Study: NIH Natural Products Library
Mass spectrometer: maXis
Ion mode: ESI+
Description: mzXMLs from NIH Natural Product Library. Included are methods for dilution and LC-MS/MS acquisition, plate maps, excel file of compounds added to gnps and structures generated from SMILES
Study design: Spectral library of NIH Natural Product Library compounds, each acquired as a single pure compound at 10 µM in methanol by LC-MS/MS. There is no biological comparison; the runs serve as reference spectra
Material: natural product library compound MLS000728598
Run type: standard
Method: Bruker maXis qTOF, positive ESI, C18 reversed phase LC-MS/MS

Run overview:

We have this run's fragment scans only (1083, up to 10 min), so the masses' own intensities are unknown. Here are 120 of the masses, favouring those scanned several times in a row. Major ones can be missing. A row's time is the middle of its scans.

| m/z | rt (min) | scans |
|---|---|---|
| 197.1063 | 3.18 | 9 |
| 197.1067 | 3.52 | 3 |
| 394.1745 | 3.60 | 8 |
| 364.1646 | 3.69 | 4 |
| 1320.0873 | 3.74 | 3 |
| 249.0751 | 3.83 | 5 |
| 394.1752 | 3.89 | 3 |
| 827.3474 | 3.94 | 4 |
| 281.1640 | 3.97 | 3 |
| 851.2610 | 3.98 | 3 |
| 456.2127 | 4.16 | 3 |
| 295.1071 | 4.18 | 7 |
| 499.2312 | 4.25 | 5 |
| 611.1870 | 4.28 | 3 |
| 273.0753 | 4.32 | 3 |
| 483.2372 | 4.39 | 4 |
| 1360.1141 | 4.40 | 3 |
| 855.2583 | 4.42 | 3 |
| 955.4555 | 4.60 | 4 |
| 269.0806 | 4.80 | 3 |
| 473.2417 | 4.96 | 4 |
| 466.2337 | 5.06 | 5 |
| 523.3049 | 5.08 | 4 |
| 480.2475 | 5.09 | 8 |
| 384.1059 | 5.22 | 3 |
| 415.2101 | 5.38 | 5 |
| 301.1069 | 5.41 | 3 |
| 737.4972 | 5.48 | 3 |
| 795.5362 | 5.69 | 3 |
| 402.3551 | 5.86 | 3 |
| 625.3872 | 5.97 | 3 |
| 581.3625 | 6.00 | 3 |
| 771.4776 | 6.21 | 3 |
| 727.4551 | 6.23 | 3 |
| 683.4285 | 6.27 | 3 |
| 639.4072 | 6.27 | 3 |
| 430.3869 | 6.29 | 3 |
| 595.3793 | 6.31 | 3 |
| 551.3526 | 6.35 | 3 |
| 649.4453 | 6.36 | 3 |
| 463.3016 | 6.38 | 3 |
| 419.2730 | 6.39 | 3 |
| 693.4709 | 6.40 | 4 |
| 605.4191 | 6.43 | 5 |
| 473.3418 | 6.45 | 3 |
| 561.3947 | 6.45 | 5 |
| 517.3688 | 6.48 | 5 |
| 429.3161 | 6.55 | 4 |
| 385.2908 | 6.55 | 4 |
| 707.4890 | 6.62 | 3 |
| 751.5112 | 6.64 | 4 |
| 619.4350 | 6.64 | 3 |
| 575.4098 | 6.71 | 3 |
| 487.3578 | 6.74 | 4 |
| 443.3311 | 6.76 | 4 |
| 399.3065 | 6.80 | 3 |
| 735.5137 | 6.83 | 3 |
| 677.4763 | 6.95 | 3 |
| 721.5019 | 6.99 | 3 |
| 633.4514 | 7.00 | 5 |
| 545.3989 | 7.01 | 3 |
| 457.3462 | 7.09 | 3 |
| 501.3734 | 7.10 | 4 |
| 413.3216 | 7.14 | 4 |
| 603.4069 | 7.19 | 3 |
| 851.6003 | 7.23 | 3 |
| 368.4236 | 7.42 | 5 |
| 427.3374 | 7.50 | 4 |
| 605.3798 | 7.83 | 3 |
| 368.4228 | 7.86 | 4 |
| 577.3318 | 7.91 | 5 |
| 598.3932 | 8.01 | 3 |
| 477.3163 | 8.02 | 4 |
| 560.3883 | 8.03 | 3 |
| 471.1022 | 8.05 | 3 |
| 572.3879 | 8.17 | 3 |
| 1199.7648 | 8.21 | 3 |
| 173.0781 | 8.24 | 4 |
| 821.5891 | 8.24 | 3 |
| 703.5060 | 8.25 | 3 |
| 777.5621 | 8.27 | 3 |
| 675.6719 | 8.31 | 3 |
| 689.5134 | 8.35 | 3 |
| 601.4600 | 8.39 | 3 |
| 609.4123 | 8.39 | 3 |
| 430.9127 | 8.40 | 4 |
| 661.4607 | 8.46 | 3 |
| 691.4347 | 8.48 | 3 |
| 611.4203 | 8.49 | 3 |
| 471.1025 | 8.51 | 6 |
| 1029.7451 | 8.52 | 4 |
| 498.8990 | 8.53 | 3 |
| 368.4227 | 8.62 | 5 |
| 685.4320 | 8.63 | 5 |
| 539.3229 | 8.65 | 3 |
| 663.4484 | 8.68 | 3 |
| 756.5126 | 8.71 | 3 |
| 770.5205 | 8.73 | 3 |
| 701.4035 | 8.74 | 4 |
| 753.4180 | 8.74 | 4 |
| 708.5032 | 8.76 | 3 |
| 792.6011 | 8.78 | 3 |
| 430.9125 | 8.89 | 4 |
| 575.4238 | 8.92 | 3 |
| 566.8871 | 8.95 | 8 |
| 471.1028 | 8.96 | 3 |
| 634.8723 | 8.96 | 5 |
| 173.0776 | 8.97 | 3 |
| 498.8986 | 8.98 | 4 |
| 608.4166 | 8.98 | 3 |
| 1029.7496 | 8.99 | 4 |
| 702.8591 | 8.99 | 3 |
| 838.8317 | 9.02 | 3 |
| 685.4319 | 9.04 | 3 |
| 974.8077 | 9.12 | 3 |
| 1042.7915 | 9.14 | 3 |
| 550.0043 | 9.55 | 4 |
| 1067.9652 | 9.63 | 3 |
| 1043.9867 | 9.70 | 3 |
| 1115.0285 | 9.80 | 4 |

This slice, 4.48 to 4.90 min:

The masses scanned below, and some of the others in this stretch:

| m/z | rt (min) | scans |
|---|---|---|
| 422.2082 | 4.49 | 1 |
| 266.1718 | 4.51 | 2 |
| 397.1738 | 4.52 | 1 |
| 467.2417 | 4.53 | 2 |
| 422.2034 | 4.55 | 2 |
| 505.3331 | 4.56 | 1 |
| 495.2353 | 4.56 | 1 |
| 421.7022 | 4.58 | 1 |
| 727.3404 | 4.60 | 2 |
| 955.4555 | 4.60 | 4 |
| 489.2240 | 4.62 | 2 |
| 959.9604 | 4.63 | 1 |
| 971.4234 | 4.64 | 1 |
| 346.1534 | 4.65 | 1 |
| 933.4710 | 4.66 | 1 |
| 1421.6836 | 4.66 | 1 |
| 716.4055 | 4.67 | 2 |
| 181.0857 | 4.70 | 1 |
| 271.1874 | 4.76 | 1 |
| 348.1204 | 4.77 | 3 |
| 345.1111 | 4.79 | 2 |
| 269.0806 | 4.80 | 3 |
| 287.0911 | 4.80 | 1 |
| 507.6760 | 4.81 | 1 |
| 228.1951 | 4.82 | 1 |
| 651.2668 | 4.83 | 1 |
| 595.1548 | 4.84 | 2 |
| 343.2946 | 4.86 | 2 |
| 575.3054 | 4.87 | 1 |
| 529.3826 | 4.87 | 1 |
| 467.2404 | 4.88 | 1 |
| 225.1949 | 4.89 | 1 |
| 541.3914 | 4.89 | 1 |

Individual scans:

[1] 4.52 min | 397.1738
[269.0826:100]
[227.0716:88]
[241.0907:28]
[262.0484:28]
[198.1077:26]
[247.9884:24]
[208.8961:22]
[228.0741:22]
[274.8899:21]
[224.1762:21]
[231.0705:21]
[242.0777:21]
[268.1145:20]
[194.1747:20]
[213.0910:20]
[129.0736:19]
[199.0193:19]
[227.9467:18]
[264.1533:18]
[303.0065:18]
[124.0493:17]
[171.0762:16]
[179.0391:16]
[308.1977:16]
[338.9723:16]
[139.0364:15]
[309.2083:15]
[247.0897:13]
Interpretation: Likely formula C22H24N2O5 ([M+H]+, ion C22H25N2O5+). (p = 0.88). Class: Coumarins and derivatives.
Candidates for C22H24N2O5 [M+H]+, with the chance of each:
  Cc1coc2cc3oc(=O)c(CCC(=O)N4CCC(C(N)=O)CC4)c(C)c3cc12, p=0.05
  Cc1coc2cc3oc(=O)c(CC(=O)NCCCN4CCCC4=O)c(C)c3cc12, p=0.04
  CC(=O)N1CCN(C(=O)CCc2c(C)c3cc4c(C)coc4cc3oc2=O)CC1, p=0.04
  none of these, p=0.87
Peaks:
  269.0826 = C16H13O4+
  268.1145 = C20H14N+
  247.0897 = C16H11N2O+
  227.0716 = C14H11O3+
  213.0910 = C14H13O2+
  171.0762 = C7H11N2O3+
  139.0364 = C2H7N2O5+

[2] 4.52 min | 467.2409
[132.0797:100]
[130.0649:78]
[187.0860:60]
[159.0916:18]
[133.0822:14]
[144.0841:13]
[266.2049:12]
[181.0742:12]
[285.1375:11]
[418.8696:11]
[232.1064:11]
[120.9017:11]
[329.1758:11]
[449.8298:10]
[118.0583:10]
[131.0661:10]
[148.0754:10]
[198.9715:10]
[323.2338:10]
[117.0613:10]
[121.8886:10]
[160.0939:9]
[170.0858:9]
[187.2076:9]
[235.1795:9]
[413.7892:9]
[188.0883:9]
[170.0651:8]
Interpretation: Likely formula C29H30N4O2 ([M+H]+, ion C29H31N4O2+). (p = 0.89). Class: Carboxylic acids and derivatives.
Candidates for C29H30N4O2 [M+H]+, with the chance of each:
  CCc1ccc(NC(=O)C(Cc2c[nH]c3ccccc23)NC(=O)C2Cc3ccccc3CN2)cc1, p=0.27
  Cc1ccc(NC(=O)C(Cc2c[nH]c3ccccc23)NC(=O)C2Cc3ccccc3CN2)cc1C, p=0.11
  Cc1ccc(NC(=O)C(Cc2c[nH]c3ccccc23)NC(=O)C2Cc3ccccc3CN2)c(C)c1, p=0.11
  Cc1cc(C)cc(NC(=O)C(Cc2c[nH]c3ccccc23)NC(=O)C2Cc3ccccc3CN2)c1, p=0.09
  CC(NC(=O)C(Cc1c[nH]c2ccccc12)NC(=O)C1Cc2ccccc2CN1)c1ccccc1, p=0.09
  none of these, p=0.33
Peaks:
  329.1758 = C21H21N4+
  235.1795 = C14H23N2O+
  232.1064 = C12H14N3O2+
  187.0860 = C11H11N2O+
  181.0742 = C7H9N4O2+
  159.0916 = C10H11N2+
  148.0754 = C9H10NO+
  132.0797 = C9H10N+
  130.0649 = C9H8N+

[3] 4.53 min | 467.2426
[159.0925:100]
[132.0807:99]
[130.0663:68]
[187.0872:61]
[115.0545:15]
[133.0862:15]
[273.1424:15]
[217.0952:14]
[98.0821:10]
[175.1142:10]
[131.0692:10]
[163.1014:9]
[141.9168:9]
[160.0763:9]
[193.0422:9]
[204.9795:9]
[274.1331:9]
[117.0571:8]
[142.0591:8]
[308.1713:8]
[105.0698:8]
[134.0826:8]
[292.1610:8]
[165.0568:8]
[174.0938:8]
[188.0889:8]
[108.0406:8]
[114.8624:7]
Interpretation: [M+H]+ of C29H30N4O2; a weak lead is Cc1ccc(NC(=O)C(Cc2c[nH]c3ccccc23)NC(=O)C2Cc3ccccc3CN2)c(C)c1 or something close to it. (p = 0.51). Class: Carboxylic acids and derivatives.
Peaks:
  274.1331 = C18H16N3+
  273.1424 = C19H17N2+
  217.0952 = C12H13N2O2+
  187.0872 = C11H11N2O+
  175.1142 = C12H15O+
  174.0938 = C11H12NO+
  160.0763 = C10H10NO+
  159.0925 = C10H11N2+
  132.0807 = C9H10N+
  130.0663 = C9H8N+
  115.0545 = C9H7+
  105.0698 = C8H9+

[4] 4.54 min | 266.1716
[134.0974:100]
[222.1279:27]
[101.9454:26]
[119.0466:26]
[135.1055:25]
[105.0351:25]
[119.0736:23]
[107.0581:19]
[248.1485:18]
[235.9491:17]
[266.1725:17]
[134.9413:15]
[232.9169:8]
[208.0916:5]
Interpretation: Tentative formulas, best first: C15H24NO3+, score 0.16. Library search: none.

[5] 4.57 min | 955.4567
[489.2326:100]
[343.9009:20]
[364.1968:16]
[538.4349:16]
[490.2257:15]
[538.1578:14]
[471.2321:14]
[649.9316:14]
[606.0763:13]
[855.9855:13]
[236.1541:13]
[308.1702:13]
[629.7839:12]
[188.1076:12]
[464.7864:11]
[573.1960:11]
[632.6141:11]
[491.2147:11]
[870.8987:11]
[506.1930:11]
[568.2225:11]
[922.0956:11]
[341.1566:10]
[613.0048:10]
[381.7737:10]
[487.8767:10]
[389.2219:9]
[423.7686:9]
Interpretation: Comes out with scan 3, and together they fit one molecule, C29H30N4O2, as [M+H]+ there and [2M+Na]+ here. From this scan alone: [2M+Na]+ of C29H30N4O2; a weak lead is Cc1cc(C)cc(NC(=O)C(Cc2c[nH]c3ccccc23)NC(=O)C2Cc3ccccc3CN2)c1 or something close to it. Another ion of the same compound would help confirm this. (p = 0.68).
Peaks:
  188.1076 = C12H14NO+

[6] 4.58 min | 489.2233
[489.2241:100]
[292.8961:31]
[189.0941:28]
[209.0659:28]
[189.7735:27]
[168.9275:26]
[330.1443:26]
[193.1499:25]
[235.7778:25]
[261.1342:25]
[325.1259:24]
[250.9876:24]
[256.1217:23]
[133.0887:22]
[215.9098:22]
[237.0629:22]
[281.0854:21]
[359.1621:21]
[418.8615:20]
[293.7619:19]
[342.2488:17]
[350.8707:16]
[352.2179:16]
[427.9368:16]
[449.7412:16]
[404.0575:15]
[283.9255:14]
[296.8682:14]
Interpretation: Ion formula probably C29H30N4NaO2+. Another ion of the same compound would help confirm this. Some main peaks are unassigned, so the spectrum may be mixed.

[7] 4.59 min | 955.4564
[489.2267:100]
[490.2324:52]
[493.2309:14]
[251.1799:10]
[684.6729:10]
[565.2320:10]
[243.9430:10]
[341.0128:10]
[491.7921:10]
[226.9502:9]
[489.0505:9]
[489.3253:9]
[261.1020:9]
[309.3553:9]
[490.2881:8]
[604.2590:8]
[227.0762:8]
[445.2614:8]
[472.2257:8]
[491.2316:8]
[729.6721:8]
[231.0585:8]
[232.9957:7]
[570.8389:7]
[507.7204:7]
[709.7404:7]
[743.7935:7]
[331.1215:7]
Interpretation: Elutes with scan 3, and together they fit one molecule, C29H30N4O2, as [M+H]+ there and [2M+Na]+ here. So this ion is probably C58H60N8NaO4+.

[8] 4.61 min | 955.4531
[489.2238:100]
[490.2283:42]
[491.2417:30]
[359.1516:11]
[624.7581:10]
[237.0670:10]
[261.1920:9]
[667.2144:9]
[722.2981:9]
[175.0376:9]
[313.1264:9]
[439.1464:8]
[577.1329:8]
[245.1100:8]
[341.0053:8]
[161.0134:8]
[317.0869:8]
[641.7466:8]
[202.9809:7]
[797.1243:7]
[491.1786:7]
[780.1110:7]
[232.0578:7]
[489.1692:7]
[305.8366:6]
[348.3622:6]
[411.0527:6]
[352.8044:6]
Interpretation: Appears at about the same time as scan 3, and together they fit one molecule, C29H30N4O2, as [M+H]+ there and [2M+Na]+ here. So this ion is probably C58H60N8NaO4+.

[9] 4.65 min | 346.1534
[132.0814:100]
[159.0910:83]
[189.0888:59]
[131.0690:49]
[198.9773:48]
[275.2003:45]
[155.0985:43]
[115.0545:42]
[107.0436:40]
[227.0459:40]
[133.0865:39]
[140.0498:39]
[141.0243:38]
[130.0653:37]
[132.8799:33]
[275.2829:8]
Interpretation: Likely formula C21H19N3O2 ([M+H]+, ion C21H20N3O2+). This scan alone may not settle the call. (p = 0.77).
Candidates for C21H19N3O2 [M+H]+, with the chance of each:
  CCNC(=O)c1cc2c([nH]c3ccccc32)c(-c2ccc(OC)cc2)n1, p=0.31
  none of these, p=0.69
Peaks:
  159.0910 = C10H11N2+
  140.0498 = C10H6N+
  132.0814 = C9H10N+
  130.0653 = C9H8N+
  115.0545 = C9H7+

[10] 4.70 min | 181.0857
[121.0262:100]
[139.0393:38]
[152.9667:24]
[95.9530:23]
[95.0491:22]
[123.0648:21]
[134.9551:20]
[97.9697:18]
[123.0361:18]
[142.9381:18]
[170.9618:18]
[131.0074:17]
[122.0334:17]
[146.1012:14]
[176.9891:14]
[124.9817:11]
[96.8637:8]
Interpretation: Likely formula C10H12O3 ([M+H]+, ion C10H13O3+). Some main peaks are unassigned, so the spectrum may be mixed.

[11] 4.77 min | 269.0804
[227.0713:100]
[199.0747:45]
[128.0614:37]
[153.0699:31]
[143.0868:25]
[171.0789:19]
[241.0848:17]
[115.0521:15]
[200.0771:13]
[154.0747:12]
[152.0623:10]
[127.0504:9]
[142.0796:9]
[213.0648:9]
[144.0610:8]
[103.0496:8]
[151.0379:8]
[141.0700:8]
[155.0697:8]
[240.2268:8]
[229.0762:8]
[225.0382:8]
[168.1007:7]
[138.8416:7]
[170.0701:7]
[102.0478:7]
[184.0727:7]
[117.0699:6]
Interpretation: Ion formula C16H13O4+; adduct and structure open. (p = 0.99).
Peaks:
  241.0848 = C15H13O3+ (CO lost)
  227.0713 = C14H11O3+ (C2H2O lost)
  199.0747 = C13H11O2+ (C3H2O2 lost)
  171.0789 = C12H11O+ (C4H2O3 lost)
  153.0699 = C12H9+
  151.0379 = C8H7O3+
  141.0700 = C11H9+
  117.0699 = C9H9+

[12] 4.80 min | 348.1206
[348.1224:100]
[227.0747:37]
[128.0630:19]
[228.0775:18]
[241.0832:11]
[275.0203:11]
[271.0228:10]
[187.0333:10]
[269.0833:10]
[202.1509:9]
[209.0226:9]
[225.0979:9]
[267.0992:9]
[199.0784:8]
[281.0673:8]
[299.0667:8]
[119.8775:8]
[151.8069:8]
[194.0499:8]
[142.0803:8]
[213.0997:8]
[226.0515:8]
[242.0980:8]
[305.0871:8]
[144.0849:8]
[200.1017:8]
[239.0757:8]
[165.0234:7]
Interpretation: Ion formula probably C19H19NNaO4+. Another ion of the same compound would help confirm this.

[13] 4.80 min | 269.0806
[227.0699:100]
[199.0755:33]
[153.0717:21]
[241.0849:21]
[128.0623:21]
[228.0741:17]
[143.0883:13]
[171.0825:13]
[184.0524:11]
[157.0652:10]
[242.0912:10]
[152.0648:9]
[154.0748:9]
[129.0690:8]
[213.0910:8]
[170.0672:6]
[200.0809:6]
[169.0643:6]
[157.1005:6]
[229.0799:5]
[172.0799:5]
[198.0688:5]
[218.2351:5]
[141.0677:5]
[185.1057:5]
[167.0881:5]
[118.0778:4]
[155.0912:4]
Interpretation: Ion formula C16H13O4+; adduct and structure open. (p = 0.99).
Peaks:
  241.0849 = C15H13O3+ (CO lost)
  227.0699 = C14H11O3+ (C2H2O lost)
  213.0910 = C14H13O2+ (C2O2 lost)
  199.0755 = C13H11O2+ (C3H2O2 lost)
  171.0825 = C12H11O+ (C4H2O3 lost)
  169.0643 = C12H9O+
  157.0652 = C11H9O+
  153.0717 = C12H9+
  129.0690 = C10H9+

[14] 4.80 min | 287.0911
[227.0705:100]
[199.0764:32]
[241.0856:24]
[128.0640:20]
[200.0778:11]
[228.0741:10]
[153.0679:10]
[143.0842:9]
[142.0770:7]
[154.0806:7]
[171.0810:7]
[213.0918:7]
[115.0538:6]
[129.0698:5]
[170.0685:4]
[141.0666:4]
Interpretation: [M+H]+ of C16H14O5; best candidate, uncertain: Cc1coc2cc3oc(=O)c(CCC(=O)O)c(C)c3cc12. (p = 0.63). Class: Coumarins and derivatives.
Candidates for C16H14O5 [M+H]+, with the chance of each:
  Cc1coc2cc3oc(=O)c(CCC(=O)O)c(C)c3cc12, p=0.63
  none of these, p=0.37
Peaks:
  241.0856 = C15H13O3+ (CH2O2 lost)
  227.0705 = C14H11O3+ (C2H4O2 lost)
  213.0918 = C14H13O2+ (C2H2O3 lost)
  199.0764 = C13H11O2+ (C3H4O3 lost)
  171.0810 = C12H11O+
  143.0842 = C11H11+
  115.0538 = C9H7+

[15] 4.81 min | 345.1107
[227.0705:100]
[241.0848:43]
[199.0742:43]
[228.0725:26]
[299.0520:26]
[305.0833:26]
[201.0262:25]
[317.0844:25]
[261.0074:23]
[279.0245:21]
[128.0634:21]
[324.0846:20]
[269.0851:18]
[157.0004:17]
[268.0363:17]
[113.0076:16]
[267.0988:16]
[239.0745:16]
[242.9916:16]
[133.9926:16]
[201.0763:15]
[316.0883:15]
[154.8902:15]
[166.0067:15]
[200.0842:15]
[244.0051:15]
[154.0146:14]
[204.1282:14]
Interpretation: No confident formula. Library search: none.

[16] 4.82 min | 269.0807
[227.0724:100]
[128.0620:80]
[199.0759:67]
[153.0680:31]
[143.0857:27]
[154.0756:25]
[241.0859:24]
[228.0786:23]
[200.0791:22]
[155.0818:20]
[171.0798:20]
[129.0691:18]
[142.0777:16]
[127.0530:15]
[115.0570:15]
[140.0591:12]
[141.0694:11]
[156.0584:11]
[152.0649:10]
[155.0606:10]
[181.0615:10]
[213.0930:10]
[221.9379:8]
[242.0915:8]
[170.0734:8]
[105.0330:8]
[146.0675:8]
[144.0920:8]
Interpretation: Comes out with scan 14, and the two masses fit one molecule, C16H14O5, as [M+H]+ there and [M+H-H2O]+ here. That would make the ion C16H13O4+.
Peaks:
  241.0859 = C15H13O3+ (CO lost)
  227.0724 = C14H11O3+ (C2H2O lost)
  213.0930 = C14H13O2+ (C2O2 lost)
  199.0759 = C13H11O2+ (C3H2O2 lost)
  171.0798 = C12H11O+ (C4H2O3 lost)
  141.0694 = C11H9+
  129.0691 = C10H9+
  127.0530 = C10H7+
  105.0330 = C7H5O+

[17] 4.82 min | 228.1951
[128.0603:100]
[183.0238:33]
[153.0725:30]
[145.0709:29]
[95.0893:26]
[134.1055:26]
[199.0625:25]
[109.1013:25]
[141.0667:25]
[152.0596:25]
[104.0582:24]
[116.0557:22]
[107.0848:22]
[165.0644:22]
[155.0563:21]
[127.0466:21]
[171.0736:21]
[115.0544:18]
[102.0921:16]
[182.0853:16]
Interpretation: Ion formula probably C13H26NO2+. This scan alone may not settle the call. Some main peaks are unassigned, so the spectrum may be mixed.

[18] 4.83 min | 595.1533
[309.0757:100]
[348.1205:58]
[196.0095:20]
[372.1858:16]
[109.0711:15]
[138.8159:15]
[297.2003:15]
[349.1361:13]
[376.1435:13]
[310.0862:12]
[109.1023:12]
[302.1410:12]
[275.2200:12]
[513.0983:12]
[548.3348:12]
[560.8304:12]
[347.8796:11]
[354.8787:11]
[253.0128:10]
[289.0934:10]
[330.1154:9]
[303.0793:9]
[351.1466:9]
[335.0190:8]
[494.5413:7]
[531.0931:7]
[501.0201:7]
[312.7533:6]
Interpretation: Ion formula probably C32H28NaO10+. This scan alone may not settle the call. (p = 0.87).
Candidates for C16H14O5 [2M+Na]+, with the chance of each:
  Heraclenin, CC1(C)OC1COc1c2occc2cc2ccc(=O)oc12, p=0.16
  HY-N3480, C=C(C)C(O)COc1c2occc2cc2ccc(=O)oc12, p=0.09
  Pabulenol, C=C(C)C(O)COc1c2ccoc2cc2oc(=O)ccc12, p=0.03
  none of these, p=0.72
Peaks:
  109.1023 = C8H13+

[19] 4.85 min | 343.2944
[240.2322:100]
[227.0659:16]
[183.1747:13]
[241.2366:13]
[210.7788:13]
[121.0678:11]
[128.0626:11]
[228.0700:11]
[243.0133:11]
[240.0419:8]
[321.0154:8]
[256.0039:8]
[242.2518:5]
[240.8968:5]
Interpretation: Ion formula C19H39N2O3+; adduct and structure open. (p = 0.93). Class: Carboxylic acids and derivatives.
Peaks:
  240.2322 = C15H30NO+
  183.1747 = C12H23O+

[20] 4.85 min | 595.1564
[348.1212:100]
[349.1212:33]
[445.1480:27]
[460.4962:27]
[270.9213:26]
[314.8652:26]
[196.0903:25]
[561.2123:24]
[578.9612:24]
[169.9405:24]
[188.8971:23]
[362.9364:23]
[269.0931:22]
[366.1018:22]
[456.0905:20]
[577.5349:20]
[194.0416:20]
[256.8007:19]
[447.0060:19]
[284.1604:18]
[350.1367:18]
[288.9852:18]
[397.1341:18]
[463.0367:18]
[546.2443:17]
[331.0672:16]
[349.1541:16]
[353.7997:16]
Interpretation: Ion formula C32H28NaO10+; adduct and structure open. This scan alone may not settle the call. Some main peaks are unassigned, so the spectrum may be mixed.

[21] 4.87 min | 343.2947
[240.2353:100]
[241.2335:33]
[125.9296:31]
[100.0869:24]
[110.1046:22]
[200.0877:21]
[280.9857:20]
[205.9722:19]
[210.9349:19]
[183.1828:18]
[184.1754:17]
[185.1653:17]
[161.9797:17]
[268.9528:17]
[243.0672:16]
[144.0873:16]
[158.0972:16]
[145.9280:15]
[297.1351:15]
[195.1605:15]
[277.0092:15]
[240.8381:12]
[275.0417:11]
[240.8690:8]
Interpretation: Ion formula probably C19H39N2O3+. Some main peaks are unassigned, so the spectrum may be mixed.

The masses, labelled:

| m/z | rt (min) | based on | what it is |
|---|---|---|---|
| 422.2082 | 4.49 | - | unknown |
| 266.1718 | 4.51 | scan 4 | unknown |
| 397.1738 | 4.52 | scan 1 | probably C22H24N2O5 [M+H]+ |
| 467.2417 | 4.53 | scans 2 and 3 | tentatively Cc1ccc(NC(=O)C(Cc2c[nH]c3ccccc23)NC(=O)C2Cc3ccccc3CN2)c(C)c1 or an isomer, C29H30N4O2 [M+H]+ |
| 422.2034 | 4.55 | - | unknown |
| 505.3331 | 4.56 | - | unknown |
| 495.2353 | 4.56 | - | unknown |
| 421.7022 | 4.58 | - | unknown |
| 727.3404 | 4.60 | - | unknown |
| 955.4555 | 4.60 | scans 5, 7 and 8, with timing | tentatively Cc1cc(C)cc(NC(=O)C(Cc2c[nH]c3ccccc23)NC(=O)C2Cc3ccccc3CN2)c1 or an isomer, C29H30N4O2 [2M+Na]+, though it may just be [2M+Na]+ of the molecule that gives 467.2417 (C29H30N4O2) |
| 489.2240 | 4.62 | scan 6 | tentatively C29H30N4NaO2+ (the spectrum may be mixed) |
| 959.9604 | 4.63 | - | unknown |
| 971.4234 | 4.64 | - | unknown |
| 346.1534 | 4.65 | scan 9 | probably C21H19N3O2 [M+H]+ |
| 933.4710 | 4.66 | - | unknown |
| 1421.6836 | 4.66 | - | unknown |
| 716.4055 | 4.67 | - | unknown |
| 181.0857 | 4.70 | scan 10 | probably C10H12O3 [M+H]+ (the spectrum may be mixed) |
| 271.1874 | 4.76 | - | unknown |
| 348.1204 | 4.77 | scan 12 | tentatively C19H19NNaO4+ |
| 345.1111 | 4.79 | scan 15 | unknown |
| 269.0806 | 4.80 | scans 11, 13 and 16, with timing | probably [M+H-H2O]+ of the molecule that gives 287.0911 (tentatively Cc1coc2cc3oc(=O)c(CCC(=O)O)c(C)c3cc12) |
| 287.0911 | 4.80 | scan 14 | tentatively Cc1coc2cc3oc(=O)c(CCC(=O)O)c(C)c3cc12, C16H14O5 [M+H]+ |
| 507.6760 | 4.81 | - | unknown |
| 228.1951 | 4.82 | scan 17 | tentatively C13H26NO2+ (the spectrum may be mixed) |
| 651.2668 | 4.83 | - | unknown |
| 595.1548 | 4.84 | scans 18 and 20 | tentatively C32H28NaO10+ |
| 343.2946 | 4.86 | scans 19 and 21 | C19H39N2O3+ |
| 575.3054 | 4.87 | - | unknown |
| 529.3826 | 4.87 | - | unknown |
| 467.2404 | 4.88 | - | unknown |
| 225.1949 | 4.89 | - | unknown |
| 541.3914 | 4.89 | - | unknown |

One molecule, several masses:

- At 4.80 min, 2 masses probably come from one molecule, tentatively Cc1coc2cc3oc(=O)c(CCC(=O)O)c(C)c3cc12 (C16H14O5): 287.0911 [M+H]+ and 269.0806 [M+H-H2O]+.